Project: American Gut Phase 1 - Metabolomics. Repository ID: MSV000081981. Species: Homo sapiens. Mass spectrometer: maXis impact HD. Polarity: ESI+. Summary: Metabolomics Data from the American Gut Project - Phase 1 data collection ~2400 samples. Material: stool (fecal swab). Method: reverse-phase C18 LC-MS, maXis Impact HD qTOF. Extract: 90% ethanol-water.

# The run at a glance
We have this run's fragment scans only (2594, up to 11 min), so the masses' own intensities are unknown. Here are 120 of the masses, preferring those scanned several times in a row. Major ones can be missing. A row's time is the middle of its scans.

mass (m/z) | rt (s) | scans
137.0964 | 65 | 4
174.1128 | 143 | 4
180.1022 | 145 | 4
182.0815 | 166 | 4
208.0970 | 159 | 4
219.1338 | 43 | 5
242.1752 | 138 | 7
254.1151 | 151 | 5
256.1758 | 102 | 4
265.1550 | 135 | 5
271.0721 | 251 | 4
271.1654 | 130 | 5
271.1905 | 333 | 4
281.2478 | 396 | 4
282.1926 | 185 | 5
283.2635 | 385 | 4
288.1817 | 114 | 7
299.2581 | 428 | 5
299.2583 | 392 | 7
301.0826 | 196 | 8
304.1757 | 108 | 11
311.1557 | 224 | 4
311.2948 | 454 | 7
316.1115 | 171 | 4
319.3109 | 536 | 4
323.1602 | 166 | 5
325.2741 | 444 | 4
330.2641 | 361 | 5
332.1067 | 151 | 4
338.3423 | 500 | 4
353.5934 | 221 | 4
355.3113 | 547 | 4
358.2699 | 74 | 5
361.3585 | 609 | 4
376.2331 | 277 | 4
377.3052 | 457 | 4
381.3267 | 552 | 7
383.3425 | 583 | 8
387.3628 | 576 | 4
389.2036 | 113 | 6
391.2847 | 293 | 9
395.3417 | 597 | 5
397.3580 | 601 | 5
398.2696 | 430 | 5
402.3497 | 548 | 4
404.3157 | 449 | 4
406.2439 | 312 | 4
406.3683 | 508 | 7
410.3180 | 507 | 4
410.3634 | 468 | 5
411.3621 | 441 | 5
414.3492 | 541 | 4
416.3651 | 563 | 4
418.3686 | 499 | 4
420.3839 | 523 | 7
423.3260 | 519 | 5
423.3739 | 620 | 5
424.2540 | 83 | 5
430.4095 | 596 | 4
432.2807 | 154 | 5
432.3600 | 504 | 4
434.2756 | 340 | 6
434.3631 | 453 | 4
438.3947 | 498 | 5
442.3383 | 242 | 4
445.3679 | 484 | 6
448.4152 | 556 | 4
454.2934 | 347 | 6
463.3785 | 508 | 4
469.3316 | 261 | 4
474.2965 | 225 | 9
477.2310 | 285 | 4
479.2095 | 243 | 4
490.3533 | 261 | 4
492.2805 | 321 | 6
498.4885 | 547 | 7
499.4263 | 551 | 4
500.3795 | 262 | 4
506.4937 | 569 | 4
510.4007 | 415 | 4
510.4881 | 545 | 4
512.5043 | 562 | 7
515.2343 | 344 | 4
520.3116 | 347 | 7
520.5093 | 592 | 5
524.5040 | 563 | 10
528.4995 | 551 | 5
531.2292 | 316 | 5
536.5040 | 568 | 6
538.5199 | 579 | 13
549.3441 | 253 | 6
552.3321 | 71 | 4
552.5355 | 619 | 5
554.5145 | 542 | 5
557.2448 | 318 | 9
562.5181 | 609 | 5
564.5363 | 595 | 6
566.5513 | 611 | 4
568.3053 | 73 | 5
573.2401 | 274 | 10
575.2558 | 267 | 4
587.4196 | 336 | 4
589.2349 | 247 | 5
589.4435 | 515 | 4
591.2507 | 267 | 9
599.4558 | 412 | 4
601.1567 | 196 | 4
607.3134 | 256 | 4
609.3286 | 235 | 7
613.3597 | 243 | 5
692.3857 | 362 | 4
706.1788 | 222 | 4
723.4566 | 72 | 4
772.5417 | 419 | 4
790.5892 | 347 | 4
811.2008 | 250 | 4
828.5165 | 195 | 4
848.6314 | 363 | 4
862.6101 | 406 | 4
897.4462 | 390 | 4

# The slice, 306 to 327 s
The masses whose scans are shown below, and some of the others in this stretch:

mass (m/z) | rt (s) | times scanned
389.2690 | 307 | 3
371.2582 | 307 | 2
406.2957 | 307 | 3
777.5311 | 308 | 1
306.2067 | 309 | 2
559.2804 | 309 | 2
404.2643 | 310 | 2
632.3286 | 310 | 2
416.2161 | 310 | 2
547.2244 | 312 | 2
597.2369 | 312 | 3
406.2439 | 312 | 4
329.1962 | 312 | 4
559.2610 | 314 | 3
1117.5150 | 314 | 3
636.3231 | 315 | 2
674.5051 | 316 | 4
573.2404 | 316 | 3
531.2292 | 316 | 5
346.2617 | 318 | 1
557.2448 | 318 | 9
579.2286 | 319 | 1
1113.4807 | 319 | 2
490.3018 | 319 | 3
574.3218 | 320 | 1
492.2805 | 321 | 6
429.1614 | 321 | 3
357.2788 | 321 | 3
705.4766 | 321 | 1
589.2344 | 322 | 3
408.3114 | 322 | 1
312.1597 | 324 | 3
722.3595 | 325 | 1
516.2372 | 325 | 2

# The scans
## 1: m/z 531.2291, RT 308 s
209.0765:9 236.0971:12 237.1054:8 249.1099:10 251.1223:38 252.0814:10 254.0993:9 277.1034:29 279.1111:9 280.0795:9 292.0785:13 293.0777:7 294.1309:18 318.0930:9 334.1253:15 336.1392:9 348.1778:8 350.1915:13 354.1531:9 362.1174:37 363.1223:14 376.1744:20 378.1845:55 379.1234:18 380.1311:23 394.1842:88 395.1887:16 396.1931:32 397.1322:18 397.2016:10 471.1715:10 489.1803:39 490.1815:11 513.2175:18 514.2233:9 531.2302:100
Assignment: Best formula C24H28F2N8O4 as [M+H]+; not identified further.
Peak assignments:
- 531.2302: C24H29F2N8O4+ precursor
- 513.2175: C24H27F2N8O3+ loss of H2O
- 489.1803: C21H23F2N8O4+ loss of C3H6
- 471.1715: C21H21F2N8O3+ loss of C3H8O
- 376.1744: C16H22N7O4+
- 362.1174: C15H14F2N7O2+
- 354.1531: C19H18F2N5+
- 280.0795: C9H10N7O4+
- 209.0765: C15H10F+

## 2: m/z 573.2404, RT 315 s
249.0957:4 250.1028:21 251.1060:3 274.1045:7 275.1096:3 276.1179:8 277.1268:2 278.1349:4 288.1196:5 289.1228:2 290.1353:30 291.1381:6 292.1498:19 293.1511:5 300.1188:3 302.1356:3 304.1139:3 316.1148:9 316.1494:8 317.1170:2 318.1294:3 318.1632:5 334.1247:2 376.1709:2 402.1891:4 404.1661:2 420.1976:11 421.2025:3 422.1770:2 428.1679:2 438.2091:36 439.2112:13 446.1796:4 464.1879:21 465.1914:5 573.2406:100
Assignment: C33H34FN2O6+; most likely C33H33FN2O6 as [M+H]+. No structure assigned.
Peak assignments:
- 573.2406: C33H34FN2O6+ precursor
- 446.1796: C30H23FN2O+•
- 438.2091: C26H29FNO4+
- 334.1247: C21H17FNO2+
- 318.1632: C19H23FO3+•
- 318.1294: C21H17FNO+
- 316.1494: C22H19FN+
- 304.1139: C20H15FNO+
- 300.1188: C21H15FN+
- 292.1498: C20H19FN+
- 290.1353: C20H17FN+
- 288.1196: C20H15FN+
- 278.1349: C19H17FN+
- 276.1179: C19H15FN+
- 250.1028: C17H13FN+
- 249.0957: C17H12FN+•

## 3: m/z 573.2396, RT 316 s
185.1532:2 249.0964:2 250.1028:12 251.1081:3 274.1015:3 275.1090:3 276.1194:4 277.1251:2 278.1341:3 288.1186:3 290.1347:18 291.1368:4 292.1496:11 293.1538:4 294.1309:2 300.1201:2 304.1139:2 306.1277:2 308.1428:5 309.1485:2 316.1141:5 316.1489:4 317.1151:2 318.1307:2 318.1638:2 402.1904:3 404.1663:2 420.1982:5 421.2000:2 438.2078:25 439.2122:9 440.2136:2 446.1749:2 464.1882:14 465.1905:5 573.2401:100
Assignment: C33H34FN2O6+; most likely C33H33FN2O6 as [M+H]+. No structure assigned.
Peak assignments:
- 573.2401: C33H34FN2O6+ precursor
- 464.1882: C27H27FNO5+
- 446.1749: C30H24NO3+
- 420.1982: C26H27FNO3+
- 402.1904: C22H28NO6+
- 316.1489: C22H19FN+
- 316.1141: C21H15FNO+
- 308.1428: C23H18N+
- 306.1277: C23H16N+
- 304.1139: C20H15FNO+
- 292.1496: C20H19FN+
- 290.1347: C20H17FN+
- 288.1186: C20H15FN+
- 278.1341: C19H17FN+
- 276.1194: C19H15FN+
- 275.1090: C16H16FO3+
- 250.1028: C17H13FN+
- 185.1532: C11H21O2+

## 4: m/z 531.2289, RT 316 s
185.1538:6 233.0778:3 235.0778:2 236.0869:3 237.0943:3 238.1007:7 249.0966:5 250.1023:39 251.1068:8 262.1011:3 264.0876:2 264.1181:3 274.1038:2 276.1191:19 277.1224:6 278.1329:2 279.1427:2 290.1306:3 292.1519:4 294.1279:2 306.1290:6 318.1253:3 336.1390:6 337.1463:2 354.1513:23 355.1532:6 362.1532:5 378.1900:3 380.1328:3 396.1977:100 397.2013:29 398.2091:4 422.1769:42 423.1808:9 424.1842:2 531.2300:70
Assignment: Tentative composition C31H32FN2O5+.
Peak assignments:
- 531.2300: C31H32FN2O5+ precursor
- 354.1513: C21H21FNO3+
- 276.1191: C19H15FN+
- 250.1023: C17H13FN+
- 185.1538: C11H21O2+

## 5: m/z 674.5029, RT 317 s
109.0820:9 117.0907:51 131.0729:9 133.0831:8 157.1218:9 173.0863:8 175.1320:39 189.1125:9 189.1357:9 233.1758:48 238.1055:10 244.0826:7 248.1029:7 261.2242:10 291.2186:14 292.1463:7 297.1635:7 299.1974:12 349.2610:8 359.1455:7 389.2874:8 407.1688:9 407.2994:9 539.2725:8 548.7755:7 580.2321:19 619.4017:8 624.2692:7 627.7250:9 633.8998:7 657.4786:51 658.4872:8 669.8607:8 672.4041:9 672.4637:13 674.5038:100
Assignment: Tentative composition C33H72NO12+. This scan alone may not settle the call.

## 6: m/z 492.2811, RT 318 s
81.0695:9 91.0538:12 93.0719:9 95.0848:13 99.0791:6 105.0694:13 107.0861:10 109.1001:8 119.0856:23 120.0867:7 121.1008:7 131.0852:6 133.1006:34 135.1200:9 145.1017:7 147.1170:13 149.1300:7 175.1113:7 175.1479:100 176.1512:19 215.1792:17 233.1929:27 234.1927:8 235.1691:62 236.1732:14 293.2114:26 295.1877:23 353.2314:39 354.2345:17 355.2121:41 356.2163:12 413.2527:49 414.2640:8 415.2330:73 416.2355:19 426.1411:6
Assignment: C23H42NO10+; most likely C23H38O10 as [M+NH4]+. No structure assigned. Likely class: Carboxylic acids and derivatives.
Peak assignments:
- 415.2330: C21H35O8+ loss of C2H7NO2
- 413.2527: C22H37O7+ loss of CH5NO3
- 355.2121: C19H31O6+
- 353.2314: C20H33O5+
- 293.2114: C18H29O3+
- 235.1691: C15H23O2+
- 215.1792: C16H23+
- 175.1479: C13H19+
- 175.1113: C12H15O+
- 147.1170: C11H15+
- 145.1017: C11H13+
- 133.1006: C10H13+
- 131.0852: C10H11+
- 121.1008: C9H13+
- 119.0856: C9H11+
- 107.0861: C8H11+
- 105.0694: C8H9+
- 95.0848: C7H11+
- 91.0538: C7H7+
- 81.0695: C6H9+

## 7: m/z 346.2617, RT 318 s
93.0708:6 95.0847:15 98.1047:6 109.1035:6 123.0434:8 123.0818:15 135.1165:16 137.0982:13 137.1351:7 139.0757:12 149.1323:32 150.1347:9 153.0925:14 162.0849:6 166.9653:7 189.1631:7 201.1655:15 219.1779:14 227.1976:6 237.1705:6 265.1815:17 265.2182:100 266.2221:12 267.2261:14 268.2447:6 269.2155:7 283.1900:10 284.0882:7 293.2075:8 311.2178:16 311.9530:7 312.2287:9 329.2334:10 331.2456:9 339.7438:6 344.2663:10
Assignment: Small ions: 139.0757 C8H11O2+, 135.1165 C10H15+.

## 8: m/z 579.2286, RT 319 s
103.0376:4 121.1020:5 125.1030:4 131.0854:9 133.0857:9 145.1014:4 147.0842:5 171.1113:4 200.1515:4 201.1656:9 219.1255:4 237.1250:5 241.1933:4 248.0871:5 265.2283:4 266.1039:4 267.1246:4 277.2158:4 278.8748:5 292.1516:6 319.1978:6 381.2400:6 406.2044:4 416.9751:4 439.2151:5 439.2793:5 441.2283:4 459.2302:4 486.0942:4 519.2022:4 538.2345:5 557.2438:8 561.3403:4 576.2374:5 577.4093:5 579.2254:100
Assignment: Composition C33H33FN2NaO5+; not identified further. Another ion of the same compound would help confirm this.

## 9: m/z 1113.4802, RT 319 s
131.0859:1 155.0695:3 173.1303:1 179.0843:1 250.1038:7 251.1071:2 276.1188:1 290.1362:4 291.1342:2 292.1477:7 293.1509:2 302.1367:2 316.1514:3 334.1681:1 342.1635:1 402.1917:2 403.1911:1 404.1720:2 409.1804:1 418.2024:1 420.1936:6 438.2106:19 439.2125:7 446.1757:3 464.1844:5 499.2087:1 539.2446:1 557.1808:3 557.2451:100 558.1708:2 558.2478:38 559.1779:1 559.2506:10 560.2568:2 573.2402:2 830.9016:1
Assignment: Tentative composition C66H67F2N4O10+. Another ion of the same compound would help confirm this. Much of the strong signal is not assigned to this ion.

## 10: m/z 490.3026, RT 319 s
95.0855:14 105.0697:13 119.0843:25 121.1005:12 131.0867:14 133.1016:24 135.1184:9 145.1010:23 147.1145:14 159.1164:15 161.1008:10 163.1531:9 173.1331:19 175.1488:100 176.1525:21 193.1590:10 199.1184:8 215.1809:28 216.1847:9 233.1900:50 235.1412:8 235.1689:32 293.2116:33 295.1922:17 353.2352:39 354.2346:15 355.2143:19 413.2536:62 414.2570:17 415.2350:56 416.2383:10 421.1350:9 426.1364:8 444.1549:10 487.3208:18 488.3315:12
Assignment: Composition C24H44NO9+; not identified further.
Peak assignments:
- 413.2536: C22H37O7+ loss of C2H7NO2
- 355.2143: C22H29NO3+•
- 353.2352: C23H31NO2+•
- 293.2116: C18H29O3+
- 235.1689: C15H23O2+
- 233.1900: C16H25O+
- 193.1590: C13H21O+
- 175.1488: C13H19+
- 173.1331: C13H17+
- 159.1164: C12H15+
- 145.1010: C11H13+
- 133.1016: C10H13+
- 121.1005: C9H13+
- 105.0697: C8H9+
- 95.0855: C7H11+

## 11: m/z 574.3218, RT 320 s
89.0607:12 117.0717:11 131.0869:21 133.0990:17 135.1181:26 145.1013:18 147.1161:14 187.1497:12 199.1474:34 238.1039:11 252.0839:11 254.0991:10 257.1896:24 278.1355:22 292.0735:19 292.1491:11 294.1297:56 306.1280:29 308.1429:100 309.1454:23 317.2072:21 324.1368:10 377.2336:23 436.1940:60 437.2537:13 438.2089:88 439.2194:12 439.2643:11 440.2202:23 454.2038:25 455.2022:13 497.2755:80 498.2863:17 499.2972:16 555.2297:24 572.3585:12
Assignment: Tentative composition C28H48NO11+.
Peak assignments:
- 497.2755: C26H41O9+ loss of C2H7NO2
- 440.2202: C26H32O6+•
- 439.2194: C19H35O11+
- 437.2537: C24H37O7+
- 436.1940: C19H32O11+•
- 377.2336: C22H33O5+
- 308.1429: C23H18N+
- 306.1280: C23H16N+
- 292.0735: C18H12O4+•
- 257.1896: C18H25O+
- 147.1161: C11H15+
- 145.1013: C11H13+
- 89.0607: C4H9O2+

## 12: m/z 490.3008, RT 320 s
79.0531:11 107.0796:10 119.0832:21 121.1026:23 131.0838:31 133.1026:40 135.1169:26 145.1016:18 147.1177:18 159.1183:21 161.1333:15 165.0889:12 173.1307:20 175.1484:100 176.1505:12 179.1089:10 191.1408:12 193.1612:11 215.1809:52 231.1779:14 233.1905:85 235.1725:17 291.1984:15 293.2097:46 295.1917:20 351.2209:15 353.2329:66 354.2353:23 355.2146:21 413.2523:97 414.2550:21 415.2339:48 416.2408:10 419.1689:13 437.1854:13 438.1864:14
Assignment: Composition C24H44NO9+; not identified further.

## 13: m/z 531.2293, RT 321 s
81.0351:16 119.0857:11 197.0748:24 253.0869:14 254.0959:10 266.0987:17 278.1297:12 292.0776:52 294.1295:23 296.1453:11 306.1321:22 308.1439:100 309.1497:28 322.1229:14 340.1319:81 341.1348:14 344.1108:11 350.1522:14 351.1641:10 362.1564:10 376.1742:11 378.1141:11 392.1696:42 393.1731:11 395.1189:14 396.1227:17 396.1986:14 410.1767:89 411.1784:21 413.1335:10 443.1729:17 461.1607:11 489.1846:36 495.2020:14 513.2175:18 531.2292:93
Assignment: C24H29F2N8O4+ fits the precursor's mass; [M+H]+ of C24H28F2N8O4. Structure not assigned.
Peak assignments:
- 531.2292: C24H29F2N8O4+ precursor
- 513.2175: C24H27F2N8O3+ loss of H2O
- 495.2020: C24H26FN7O4+•
- 461.1607: C20H21F2N7O4+•
- 443.1729: C23H20FN8O+
- 413.1335: C23H15F2N6+
- 395.1189: C20H15F2N5O2+•
- 392.1696: C22H20F2N5+
- 376.1742: C16H22N7O4+
- 351.1641: C17H21F2N4O2+
- 340.1319: C16H15FN7O+
- 119.0857: C9H11+
- 81.0351: C2H6FO2+

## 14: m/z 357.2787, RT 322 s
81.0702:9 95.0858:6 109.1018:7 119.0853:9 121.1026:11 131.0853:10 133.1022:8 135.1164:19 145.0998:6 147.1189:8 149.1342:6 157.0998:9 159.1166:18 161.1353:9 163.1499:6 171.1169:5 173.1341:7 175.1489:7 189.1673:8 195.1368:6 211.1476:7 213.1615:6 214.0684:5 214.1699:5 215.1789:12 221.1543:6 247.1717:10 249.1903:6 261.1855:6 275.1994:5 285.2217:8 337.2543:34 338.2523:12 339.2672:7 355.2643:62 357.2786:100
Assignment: Composition C24H37O2+; not identified further.

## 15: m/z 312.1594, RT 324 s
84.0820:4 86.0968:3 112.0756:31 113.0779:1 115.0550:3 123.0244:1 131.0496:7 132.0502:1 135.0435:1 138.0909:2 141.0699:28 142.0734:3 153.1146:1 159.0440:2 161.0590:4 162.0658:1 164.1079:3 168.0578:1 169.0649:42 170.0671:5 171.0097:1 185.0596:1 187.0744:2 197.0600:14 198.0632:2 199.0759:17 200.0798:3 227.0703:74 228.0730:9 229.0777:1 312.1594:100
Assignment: [M+H]+ of C19H21NO3, probably Piperettine, O=C(C=CC=CC=Cc1ccc2c(c1)OCO2)N1CCCCC1. Likely class: Benzodioxoles.
Peak assignments:
- 312.1594: C19H22NO3+ precursor
- 227.0703: C14H11O3+ (*C(=O)C=CC=CC=Cc1ccc2c(c1)OCO2)
- 199.0759: C13H11O2+ (*C=CC=CC=Cc1ccc2c(c1)OCO2)
- 197.0600: C13H9O2+
- 169.0649: C12H9O+
- 161.0590: C10H9O2+
- 141.0699: C11H9+
- 131.0496: C9H7O+
- 112.0756: C6H10NO+ (*C(=O)N1CCCCC1)
- 86.0968: C5H12N+ (*N1CCCCC1)
Candidates for C19H21NO3 [M+H]+, with the chance of each:
- Piperettine, O=C(C=CC=CC=Cc1ccc2c(c1)OCO2)N1CCCCC1, p=72%
- not listed, p=28%

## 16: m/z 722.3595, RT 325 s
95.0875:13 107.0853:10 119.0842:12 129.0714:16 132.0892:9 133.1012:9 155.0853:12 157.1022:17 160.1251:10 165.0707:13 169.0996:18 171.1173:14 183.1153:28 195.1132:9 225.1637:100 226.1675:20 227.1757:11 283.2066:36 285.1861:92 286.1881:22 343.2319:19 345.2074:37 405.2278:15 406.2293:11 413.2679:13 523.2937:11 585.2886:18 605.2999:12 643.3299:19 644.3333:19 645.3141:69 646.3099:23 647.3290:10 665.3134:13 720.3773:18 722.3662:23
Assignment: Tentative composition C33H56NO16+. Another ion of the same compound would help confirm this.
Peak assignments:
- 722.3662: C33H56NO16+ precursor
- 647.3290: C31H51O14+ loss of C2H5NO2
- 646.3099: C30H48NO14+ loss of C3H8O2
- 645.3141: C31H49O14+ loss of C2H7NO2
- 523.2937: C31H41NO6+•
- 405.2278: C23H33O6+
- 345.2074: C21H29O4+
- 285.1861: C19H25O2+
- 283.2066: C20H27O+
- 225.1637: C17H21+
- 171.1173: C13H15+
- 165.0707: C13H9+
- 157.1022: C12H13+
- 155.0853: C12H11+
- 133.1012: C10H13+
- 107.0853: C8H11+

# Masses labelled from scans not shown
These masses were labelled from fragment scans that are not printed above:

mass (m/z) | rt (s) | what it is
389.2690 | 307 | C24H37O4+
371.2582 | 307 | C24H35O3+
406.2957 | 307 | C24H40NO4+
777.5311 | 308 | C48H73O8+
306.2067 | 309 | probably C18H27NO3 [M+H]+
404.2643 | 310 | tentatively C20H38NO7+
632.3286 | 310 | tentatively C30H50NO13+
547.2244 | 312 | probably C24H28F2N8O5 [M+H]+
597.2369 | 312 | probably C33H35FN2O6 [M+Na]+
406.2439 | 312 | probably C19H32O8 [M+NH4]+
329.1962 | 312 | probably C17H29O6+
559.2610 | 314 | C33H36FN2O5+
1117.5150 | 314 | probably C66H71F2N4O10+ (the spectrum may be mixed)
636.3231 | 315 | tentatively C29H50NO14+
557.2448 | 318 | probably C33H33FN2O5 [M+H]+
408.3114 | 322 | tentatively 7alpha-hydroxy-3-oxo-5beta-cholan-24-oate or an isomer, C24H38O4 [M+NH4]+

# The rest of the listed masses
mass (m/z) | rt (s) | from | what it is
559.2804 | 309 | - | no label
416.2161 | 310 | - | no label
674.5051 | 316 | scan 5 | tentatively C33H72NO12+
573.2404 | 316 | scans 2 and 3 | probably C33H33FN2O6 [M+H]+
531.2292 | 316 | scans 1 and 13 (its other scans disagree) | probably C24H28F2N8O4 [M+H]+
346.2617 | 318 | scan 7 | no label
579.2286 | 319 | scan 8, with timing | probably [M+Na]+ of the molecule that gives 557.2448 (C33H33FN2O5)
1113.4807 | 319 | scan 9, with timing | probably [2M+H]+ of the molecule that gives 557.2448 (C33H33FN2O5)
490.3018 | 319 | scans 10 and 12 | C24H44NO9+
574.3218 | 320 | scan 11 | tentatively C28H48NO11+
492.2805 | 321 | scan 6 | probably C23H38O10 [M+NH4]+
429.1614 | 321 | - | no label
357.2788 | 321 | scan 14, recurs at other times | probably C24H37O2+ (perhaps background, or a peak's tail)
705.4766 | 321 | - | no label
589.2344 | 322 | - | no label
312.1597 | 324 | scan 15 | likely Piperettine, C19H21NO3 [M+H]+
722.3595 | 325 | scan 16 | tentatively C33H56NO16+
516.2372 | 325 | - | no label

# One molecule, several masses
- At 318 s, 3 masses probably come from one molecule, C33H33FN2O5: 557.2448 [M+H]+, 579.2286 [M+Na]+ and 1113.4807 [2M+H]+.